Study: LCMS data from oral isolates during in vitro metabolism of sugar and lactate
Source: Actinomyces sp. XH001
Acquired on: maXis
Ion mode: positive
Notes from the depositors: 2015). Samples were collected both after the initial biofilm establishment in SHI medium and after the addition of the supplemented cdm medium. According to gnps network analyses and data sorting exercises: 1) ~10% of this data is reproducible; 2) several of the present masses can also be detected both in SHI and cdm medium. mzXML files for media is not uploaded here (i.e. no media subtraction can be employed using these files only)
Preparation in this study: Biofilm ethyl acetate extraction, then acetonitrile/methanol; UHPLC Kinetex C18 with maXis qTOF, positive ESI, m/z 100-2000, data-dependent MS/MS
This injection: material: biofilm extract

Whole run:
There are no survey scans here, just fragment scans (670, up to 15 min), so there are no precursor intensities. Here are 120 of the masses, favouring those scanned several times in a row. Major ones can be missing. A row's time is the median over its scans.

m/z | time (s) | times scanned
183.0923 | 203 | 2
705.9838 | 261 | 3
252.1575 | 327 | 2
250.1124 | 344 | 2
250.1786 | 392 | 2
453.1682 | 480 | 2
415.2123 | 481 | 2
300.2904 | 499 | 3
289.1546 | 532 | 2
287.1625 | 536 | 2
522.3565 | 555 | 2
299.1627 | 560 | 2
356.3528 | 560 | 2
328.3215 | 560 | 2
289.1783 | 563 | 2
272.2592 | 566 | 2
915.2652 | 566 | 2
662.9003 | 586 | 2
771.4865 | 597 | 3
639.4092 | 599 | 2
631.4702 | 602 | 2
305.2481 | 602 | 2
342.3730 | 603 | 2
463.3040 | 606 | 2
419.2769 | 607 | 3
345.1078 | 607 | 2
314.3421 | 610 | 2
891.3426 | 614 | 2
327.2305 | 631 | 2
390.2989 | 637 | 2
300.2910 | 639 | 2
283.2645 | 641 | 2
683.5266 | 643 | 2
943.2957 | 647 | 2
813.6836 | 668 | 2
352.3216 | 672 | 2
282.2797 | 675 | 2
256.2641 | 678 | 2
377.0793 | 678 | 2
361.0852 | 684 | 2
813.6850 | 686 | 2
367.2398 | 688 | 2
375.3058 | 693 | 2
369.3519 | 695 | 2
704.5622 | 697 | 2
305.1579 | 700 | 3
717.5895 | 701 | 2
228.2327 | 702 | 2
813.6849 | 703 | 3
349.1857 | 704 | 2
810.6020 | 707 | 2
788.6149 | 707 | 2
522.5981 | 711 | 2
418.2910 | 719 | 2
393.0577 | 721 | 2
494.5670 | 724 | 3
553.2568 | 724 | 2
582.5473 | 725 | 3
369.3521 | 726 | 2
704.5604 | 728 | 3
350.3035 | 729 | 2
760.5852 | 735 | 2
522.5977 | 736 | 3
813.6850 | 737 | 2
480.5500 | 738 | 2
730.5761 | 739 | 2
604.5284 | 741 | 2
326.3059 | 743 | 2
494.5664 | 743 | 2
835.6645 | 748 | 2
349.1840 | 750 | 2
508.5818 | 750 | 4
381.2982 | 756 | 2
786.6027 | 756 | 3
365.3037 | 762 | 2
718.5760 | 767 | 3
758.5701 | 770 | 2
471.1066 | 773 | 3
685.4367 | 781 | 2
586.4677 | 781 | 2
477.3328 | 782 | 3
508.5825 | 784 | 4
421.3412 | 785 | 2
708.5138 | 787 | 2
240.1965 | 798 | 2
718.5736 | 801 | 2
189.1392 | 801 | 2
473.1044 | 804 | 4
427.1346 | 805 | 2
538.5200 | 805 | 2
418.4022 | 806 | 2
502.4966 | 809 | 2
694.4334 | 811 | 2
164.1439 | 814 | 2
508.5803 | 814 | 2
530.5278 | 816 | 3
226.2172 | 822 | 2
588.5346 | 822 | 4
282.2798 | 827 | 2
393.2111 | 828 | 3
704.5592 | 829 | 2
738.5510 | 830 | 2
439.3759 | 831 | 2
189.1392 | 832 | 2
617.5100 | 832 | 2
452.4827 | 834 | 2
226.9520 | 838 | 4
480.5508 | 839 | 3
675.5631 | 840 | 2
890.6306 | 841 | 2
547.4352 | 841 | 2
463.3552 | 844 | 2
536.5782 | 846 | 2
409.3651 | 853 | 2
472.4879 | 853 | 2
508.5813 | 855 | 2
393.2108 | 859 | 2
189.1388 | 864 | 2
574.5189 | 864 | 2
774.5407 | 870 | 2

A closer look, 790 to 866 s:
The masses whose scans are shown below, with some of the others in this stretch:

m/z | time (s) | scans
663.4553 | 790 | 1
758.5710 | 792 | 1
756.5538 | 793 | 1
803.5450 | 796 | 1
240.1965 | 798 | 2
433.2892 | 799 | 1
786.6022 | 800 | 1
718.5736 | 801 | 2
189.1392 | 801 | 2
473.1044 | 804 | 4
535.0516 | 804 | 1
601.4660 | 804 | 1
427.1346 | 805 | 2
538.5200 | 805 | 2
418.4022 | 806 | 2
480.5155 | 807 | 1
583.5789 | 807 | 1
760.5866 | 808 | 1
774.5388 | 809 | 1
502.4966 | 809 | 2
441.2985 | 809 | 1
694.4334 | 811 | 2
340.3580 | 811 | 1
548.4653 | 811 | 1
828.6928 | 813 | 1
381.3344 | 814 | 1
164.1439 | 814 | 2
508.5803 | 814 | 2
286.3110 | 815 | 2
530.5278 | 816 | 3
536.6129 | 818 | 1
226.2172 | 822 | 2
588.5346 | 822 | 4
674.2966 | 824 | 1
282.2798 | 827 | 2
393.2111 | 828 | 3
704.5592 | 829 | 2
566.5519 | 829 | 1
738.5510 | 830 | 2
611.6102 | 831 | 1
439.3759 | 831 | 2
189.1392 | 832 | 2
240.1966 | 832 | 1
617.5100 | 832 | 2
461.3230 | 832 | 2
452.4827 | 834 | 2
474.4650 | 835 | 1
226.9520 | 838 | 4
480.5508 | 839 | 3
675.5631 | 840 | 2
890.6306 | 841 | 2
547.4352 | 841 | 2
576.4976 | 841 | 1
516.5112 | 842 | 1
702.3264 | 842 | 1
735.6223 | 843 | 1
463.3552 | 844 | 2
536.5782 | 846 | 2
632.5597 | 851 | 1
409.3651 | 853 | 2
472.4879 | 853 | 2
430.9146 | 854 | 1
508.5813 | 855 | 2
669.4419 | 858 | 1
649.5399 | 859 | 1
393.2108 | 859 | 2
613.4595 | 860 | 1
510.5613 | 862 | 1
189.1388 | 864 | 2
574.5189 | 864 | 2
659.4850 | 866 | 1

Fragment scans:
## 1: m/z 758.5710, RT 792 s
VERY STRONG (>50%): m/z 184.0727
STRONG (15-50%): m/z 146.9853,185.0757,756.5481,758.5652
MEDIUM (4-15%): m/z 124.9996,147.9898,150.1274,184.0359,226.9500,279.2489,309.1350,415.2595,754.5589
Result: Ion C42H81NO8P+, likely [M+H]+ of C42H80NO8P; structure open. Estimated probability 0.74.
Peak assignments:
124.9996 C2H6O4P+
146.9853 C4H4O4P+
150.1274 C10H16N+
184.0359 C4H11NO5P+
184.0727 C5H15NO4P+
758.5652 C42H81NO8P+ precursor

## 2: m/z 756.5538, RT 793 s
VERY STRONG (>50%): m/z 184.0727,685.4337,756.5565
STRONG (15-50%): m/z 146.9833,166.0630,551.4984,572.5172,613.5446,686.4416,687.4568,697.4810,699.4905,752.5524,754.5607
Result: A weak lead: PC 34:3, C42H78NO8P, [M+H]+. A better scan would help confirm this. Estimated probability 0.67.
Peak assignments:
146.9833 C4H4O4P+
184.0727 C5H15NO4P+
697.4810 C39H70O8P+ (C3H9N lost)
699.4905 C39H72O8P+ (C3H7N lost)
756.5565 C42H79NO8P+ precursor

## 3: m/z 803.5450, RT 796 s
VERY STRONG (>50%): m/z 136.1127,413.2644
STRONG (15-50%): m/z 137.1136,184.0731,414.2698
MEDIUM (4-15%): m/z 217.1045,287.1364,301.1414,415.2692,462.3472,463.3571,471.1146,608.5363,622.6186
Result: By mass alone: 136.1127 C9H14N+.

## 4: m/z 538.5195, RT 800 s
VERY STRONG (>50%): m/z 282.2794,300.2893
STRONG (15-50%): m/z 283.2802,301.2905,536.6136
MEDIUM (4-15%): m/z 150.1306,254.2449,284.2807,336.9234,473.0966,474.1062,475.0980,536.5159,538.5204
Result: The ion is C34H68NO3+. Estimated probability 0.90.
Peak assignments:
254.2449 C16H32NO+
282.2794 C18H36NO+
300.2893 C18H38NO2+
538.5204 C34H68NO3+ precursor

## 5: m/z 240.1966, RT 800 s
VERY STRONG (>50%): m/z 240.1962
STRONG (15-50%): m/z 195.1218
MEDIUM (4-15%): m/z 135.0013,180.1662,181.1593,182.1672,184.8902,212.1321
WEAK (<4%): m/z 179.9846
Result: Ion formula probably C14H26NO2+. A better scan would help confirm this.

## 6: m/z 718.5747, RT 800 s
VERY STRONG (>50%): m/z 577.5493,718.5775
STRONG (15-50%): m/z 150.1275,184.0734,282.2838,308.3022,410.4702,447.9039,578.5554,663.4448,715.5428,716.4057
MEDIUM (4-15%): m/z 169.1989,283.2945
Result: Ion formula probably C40H81NO7P+. Estimated probability 0.74.
Peak assignments:
150.1275 C10H16N+
410.4702 C28H60N+
718.5775 C40H81NO7P+ precursor

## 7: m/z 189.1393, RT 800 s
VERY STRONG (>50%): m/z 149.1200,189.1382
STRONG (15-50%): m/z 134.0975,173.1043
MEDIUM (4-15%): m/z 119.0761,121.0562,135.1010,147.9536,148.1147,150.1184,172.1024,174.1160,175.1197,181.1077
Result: The ion is C12H17N2+. A better scan would help confirm this.

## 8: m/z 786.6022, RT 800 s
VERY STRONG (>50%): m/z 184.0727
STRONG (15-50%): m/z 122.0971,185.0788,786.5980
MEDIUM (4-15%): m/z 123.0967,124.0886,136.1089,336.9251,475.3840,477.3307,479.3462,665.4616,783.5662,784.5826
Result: Ion formula probably C44H85NO8P+. Estimated probability 0.90. Likely class: Glycerophospholipids.
Peak assignments:
122.0971 C8H12N+
184.0727 C5H15NO4P+
477.3307 C25H50O6P+
479.3462 C25H52O6P+
786.5980 C44H85NO8P+ precursor

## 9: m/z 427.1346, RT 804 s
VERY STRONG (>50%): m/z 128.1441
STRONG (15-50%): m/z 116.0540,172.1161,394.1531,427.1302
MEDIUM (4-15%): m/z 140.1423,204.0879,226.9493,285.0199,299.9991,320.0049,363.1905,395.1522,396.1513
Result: By mass alone: 140.1423 C9H18N+, 128.1441 C8H18N+.

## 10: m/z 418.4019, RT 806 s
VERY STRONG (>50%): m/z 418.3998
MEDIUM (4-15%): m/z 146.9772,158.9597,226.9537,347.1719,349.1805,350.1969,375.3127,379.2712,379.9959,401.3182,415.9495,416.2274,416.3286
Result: Ion formula probably C26H53NNaO+. This ion alone may not settle the call.

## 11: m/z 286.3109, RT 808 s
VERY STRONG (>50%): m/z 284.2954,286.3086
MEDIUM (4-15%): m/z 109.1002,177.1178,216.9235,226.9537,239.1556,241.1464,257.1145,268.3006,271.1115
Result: Ion formula probably C18H40NO+.

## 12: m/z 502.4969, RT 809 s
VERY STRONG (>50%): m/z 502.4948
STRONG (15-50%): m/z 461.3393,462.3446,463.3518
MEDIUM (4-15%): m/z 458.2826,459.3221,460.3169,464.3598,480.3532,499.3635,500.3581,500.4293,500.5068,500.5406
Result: Ion formula probably C32H65NNaO+. This ion alone may not settle the call.

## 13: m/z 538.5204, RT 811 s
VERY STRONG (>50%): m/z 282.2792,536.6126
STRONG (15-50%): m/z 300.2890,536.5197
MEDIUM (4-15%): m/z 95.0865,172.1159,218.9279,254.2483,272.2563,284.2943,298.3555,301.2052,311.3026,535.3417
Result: Ion formula probably C34H68NO3+. Estimated probability 0.81.
Peak assignments:
95.0865 C7H11+
254.2483 C16H32NO+
272.2563 C16H34NO2+
282.2792 C18H36NO+
284.2943 C18H38NO+
300.2890 C18H38NO2+

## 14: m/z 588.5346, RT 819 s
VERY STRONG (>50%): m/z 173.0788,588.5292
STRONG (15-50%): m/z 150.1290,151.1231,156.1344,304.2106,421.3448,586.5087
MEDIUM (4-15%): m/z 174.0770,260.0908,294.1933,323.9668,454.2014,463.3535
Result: Ion formula probably C36H71NNaO3+. This ion alone may not settle the call.

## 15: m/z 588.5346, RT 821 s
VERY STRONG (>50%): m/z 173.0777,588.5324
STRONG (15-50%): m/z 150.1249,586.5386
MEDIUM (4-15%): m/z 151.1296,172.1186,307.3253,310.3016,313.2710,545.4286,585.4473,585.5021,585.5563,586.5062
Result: Ion formula probably C36H71NNaO3+. This ion alone may not settle the call.

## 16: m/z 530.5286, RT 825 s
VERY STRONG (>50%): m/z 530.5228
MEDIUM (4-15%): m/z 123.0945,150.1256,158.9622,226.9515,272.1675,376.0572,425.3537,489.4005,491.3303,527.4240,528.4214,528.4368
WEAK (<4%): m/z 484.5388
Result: Ion formula probably C34H69NNaO+. This ion alone may not settle the call.

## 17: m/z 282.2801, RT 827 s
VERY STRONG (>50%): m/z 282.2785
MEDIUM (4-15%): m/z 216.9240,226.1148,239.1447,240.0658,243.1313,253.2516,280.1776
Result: Ion formula probably C18H36NO+.

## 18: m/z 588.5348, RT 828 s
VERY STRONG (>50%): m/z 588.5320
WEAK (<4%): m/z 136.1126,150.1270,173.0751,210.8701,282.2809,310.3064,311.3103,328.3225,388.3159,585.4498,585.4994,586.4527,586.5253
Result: A weak lead: Cer 36:1;O2, C36H71NO3, [M+Na]+. This ion alone may not settle the call. Estimated probability 0.54.
Peak assignments:
136.1126 C9H14N+
150.1270 C10H16N+
282.2809 C18H36NO+
310.3064 C20H40NO+
328.3225 C20H42NO2+
388.3159 C23H43NNaO2+
588.5320 C36H71NNaO3+ precursor

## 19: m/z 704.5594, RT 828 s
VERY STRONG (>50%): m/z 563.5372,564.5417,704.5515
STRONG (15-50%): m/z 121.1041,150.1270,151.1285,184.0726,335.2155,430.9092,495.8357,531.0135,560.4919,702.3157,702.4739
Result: Ion formula probably C39H79NO7P+. Estimated probability 0.57. Likely class: Glycerophospholipids.
Peak assignments:
150.1270 C10H16N+
184.0726 C5H15NO4P+
563.5372 C37H71O3+
704.5515 C39H79NO7P+ precursor

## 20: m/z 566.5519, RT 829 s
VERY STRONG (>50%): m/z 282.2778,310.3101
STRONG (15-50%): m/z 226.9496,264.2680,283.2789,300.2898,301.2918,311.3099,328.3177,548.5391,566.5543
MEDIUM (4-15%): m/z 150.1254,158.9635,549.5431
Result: Lipid: Cer 18:1;O2/18:0 (C36H71NO3, [M+H]+).
Peak assignments:
264.2680 C18H34N+
282.2778 C18H36NO+
300.2898 C18H38NO2+
301.2918 C22H37+
310.3101 C20H40NO+
328.3177 C20H42NO2+
548.5391 C36H70NO2+ (H2O lost)
566.5543 C36H72NO3+ precursor

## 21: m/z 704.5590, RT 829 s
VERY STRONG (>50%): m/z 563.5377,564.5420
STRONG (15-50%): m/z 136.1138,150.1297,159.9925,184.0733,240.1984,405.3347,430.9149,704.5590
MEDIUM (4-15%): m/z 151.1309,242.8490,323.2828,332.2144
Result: Ion formula probably C39H79NO7P+. Estimated probability 0.74.
Peak assignments:
563.5377 C37H71O3+
704.5590 C39H79NO7P+ precursor

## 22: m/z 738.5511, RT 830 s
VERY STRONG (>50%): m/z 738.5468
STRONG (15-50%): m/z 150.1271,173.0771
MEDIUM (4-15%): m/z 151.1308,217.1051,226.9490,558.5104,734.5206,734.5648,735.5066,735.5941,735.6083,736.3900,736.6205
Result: Ion formula probably C40H78NNaO7P+. This ion alone may not settle the call. Estimated probability 0.68.
Peak assignments:
150.1271 C10H16N+
173.0771 C6H14NaO4+
738.5468 C40H78NNaO7P+ precursor

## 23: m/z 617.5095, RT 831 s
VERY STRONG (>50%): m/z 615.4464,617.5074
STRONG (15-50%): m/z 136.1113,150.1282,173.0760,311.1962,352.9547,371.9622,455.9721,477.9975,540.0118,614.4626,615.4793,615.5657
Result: By mass alone: 150.1282 C10H16N+.

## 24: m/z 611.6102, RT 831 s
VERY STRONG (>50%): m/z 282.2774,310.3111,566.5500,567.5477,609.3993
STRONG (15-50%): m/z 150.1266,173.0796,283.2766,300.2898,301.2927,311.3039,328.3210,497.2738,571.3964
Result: Ion formula probably C38H79N2O3+. This ion alone may not settle the call.

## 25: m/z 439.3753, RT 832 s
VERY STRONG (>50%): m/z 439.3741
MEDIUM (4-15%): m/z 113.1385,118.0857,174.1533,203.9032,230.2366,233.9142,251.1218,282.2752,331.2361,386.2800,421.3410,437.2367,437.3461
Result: By mass alone: 118.0857 C5H12NO2+.

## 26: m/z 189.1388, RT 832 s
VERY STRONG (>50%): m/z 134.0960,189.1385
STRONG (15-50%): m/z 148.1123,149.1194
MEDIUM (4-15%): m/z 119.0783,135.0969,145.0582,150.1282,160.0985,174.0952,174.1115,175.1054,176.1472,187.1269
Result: The ion is C12H17N2+. A better scan would help confirm this. Estimated probability 0.97.
Peak assignments:
134.0960 C9H12N+ (C3H5N lost)
148.1123 C10H14N+ (C2H3N lost)
150.1282 C10H16N+ (C2HN lost)
189.1385 C12H17N2+ precursor

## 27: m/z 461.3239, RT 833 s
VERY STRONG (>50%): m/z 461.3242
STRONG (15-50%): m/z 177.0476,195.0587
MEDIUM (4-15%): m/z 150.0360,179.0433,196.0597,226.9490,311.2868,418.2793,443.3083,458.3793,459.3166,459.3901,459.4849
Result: Ion C27H45N2O2S+, likely [M+H]+ of C27H44N2O2S; structure open. Estimated probability 0.81.
Chance of each structure for C27H44N2O2S [M+H]+:
CCCCCCCCCCCCCCCCCC(=O)OCCNc1nc2ccccc2s1 (in silico): 0.14
other: 0.86
Peak assignments:
150.0360 C8H8NS+
177.0476 C9H9N2S+
195.0587 C9H11N2OS+
418.2793 C25H40NO2S+ (C2H5N lost)
443.3083 C27H43N2OS+ (H2O lost)

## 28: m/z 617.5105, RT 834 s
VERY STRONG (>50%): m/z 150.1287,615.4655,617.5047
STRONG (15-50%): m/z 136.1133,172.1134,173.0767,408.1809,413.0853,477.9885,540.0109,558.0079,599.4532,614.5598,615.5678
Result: By mass alone: 150.1287 C10H16N+, 136.1133 C9H14N+.

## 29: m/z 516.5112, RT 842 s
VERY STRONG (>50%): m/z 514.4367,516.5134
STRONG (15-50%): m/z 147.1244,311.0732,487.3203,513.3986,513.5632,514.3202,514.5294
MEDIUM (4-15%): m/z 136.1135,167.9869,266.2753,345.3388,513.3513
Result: By mass alone: 147.1244 C5H15N4O+, 136.1135 C9H14N+.

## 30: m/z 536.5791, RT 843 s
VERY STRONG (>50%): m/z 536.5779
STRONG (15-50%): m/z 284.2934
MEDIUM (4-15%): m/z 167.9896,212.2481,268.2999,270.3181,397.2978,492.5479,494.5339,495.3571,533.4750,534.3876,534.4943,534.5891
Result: Ion formula probably C36H74NO+. A better scan would help confirm this.

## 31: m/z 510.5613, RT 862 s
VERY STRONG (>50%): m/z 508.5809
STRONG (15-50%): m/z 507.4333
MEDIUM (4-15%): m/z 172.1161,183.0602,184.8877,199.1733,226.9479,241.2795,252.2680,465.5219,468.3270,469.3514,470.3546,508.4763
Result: Ion formula probably C34H72NO+. A better scan would help confirm this. Some main peaks are unassigned, so the spectrum may be mixed.

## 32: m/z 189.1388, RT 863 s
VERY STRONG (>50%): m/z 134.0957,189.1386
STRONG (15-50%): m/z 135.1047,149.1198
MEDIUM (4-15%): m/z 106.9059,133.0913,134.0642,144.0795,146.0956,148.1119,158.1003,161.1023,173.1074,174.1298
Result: The ion is C12H17N2+. Estimated probability 1.00.
Peak assignments:
134.0957 C9H12N+ (C3H5N lost)
144.0795 C10H10N+ (C2H7N lost)
146.0956 C10H12N+ (C2H5N lost)
148.1119 C10H14N+ (C2H3N lost)
173.1074 C11H13N2+ (CH4 lost)
189.1386 C12H17N2+ precursor

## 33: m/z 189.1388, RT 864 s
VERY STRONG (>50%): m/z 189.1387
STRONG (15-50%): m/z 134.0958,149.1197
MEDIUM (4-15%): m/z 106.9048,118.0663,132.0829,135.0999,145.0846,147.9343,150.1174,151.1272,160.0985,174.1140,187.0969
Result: Ion C12H17N2+, likely [M+H]+ of C12H16N2; structure open. Estimated probability 0.71.
Chance of each structure for C12H16N2 [M+H]+:
Ipidacrine, Nc1c2c(nc3c1CCC3)CCCC2: 0.20
other: 0.80
Peak assignments:
118.0663 C8H8N+ (C4H9N lost)
134.0958 C9H12N+ (C3H5N lost)
189.1387 C12H17N2+ precursor

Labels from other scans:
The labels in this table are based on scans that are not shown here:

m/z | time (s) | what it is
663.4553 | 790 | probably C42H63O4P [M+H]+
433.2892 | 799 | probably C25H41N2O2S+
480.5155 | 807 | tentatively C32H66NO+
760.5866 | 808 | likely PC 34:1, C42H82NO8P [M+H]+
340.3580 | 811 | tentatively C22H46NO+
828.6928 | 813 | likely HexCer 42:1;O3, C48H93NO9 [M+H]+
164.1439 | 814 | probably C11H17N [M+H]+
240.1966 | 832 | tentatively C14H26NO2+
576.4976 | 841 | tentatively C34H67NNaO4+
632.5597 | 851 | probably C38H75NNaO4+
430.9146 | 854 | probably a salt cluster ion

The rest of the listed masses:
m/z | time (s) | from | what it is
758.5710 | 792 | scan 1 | probably C42H80NO8P [M+H]+
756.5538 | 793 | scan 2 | tentatively PC 34:3, C42H78NO8P [M+H]+
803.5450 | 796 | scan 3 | unassigned
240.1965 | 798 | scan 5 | tentatively C14H26NO2+
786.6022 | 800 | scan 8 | tentatively C44H85NO8P+
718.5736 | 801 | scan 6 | tentatively C40H81NO7P+
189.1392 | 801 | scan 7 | probably C12H17N2+
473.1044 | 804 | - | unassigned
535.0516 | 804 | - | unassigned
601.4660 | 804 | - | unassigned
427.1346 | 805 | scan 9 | unassigned
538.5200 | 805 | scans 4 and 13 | C34H68NO3+
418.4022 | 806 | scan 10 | tentatively C26H53NNaO+
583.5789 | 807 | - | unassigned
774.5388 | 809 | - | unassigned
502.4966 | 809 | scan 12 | tentatively C32H65NNaO+
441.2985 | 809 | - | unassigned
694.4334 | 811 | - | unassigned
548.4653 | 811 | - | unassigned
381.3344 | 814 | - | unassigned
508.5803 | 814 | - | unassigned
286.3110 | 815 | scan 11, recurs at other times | tentatively C18H40NO+ (perhaps background, or a peak's tail)
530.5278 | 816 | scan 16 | tentatively C34H69NNaO+
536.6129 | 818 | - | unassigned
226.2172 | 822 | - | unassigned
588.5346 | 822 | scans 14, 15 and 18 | tentatively Cer 36:1;O2, C36H71NO3 [M+Na]+
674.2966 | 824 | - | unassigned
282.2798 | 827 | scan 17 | tentatively C18H36NO+
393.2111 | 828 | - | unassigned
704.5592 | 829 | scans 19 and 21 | tentatively C39H79NO7P+
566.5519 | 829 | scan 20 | Cer 18:1;O2/18:0, C36H71NO3 [M+H]+
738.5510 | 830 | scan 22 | tentatively C40H78NNaO7P+
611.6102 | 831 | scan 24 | tentatively C38H79N2O3+
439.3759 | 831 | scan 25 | unassigned
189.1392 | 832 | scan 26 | probably C12H17N2+
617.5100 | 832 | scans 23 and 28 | unassigned
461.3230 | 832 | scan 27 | probably C27H44N2O2S [M+H]+
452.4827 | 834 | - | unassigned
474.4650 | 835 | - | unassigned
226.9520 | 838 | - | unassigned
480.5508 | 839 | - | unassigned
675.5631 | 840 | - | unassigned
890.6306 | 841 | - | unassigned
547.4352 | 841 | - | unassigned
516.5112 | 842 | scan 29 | unassigned
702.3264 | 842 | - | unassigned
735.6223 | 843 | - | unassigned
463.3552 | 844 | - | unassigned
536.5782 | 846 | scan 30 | tentatively C36H74NO+
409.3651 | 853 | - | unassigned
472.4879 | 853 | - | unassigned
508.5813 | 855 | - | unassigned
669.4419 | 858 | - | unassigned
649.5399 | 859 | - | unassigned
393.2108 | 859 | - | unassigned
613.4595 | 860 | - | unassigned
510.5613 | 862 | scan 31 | tentatively C34H72NO+ (the spectrum may be mixed)
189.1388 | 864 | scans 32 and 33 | probably C12H16N2 [M+H]+
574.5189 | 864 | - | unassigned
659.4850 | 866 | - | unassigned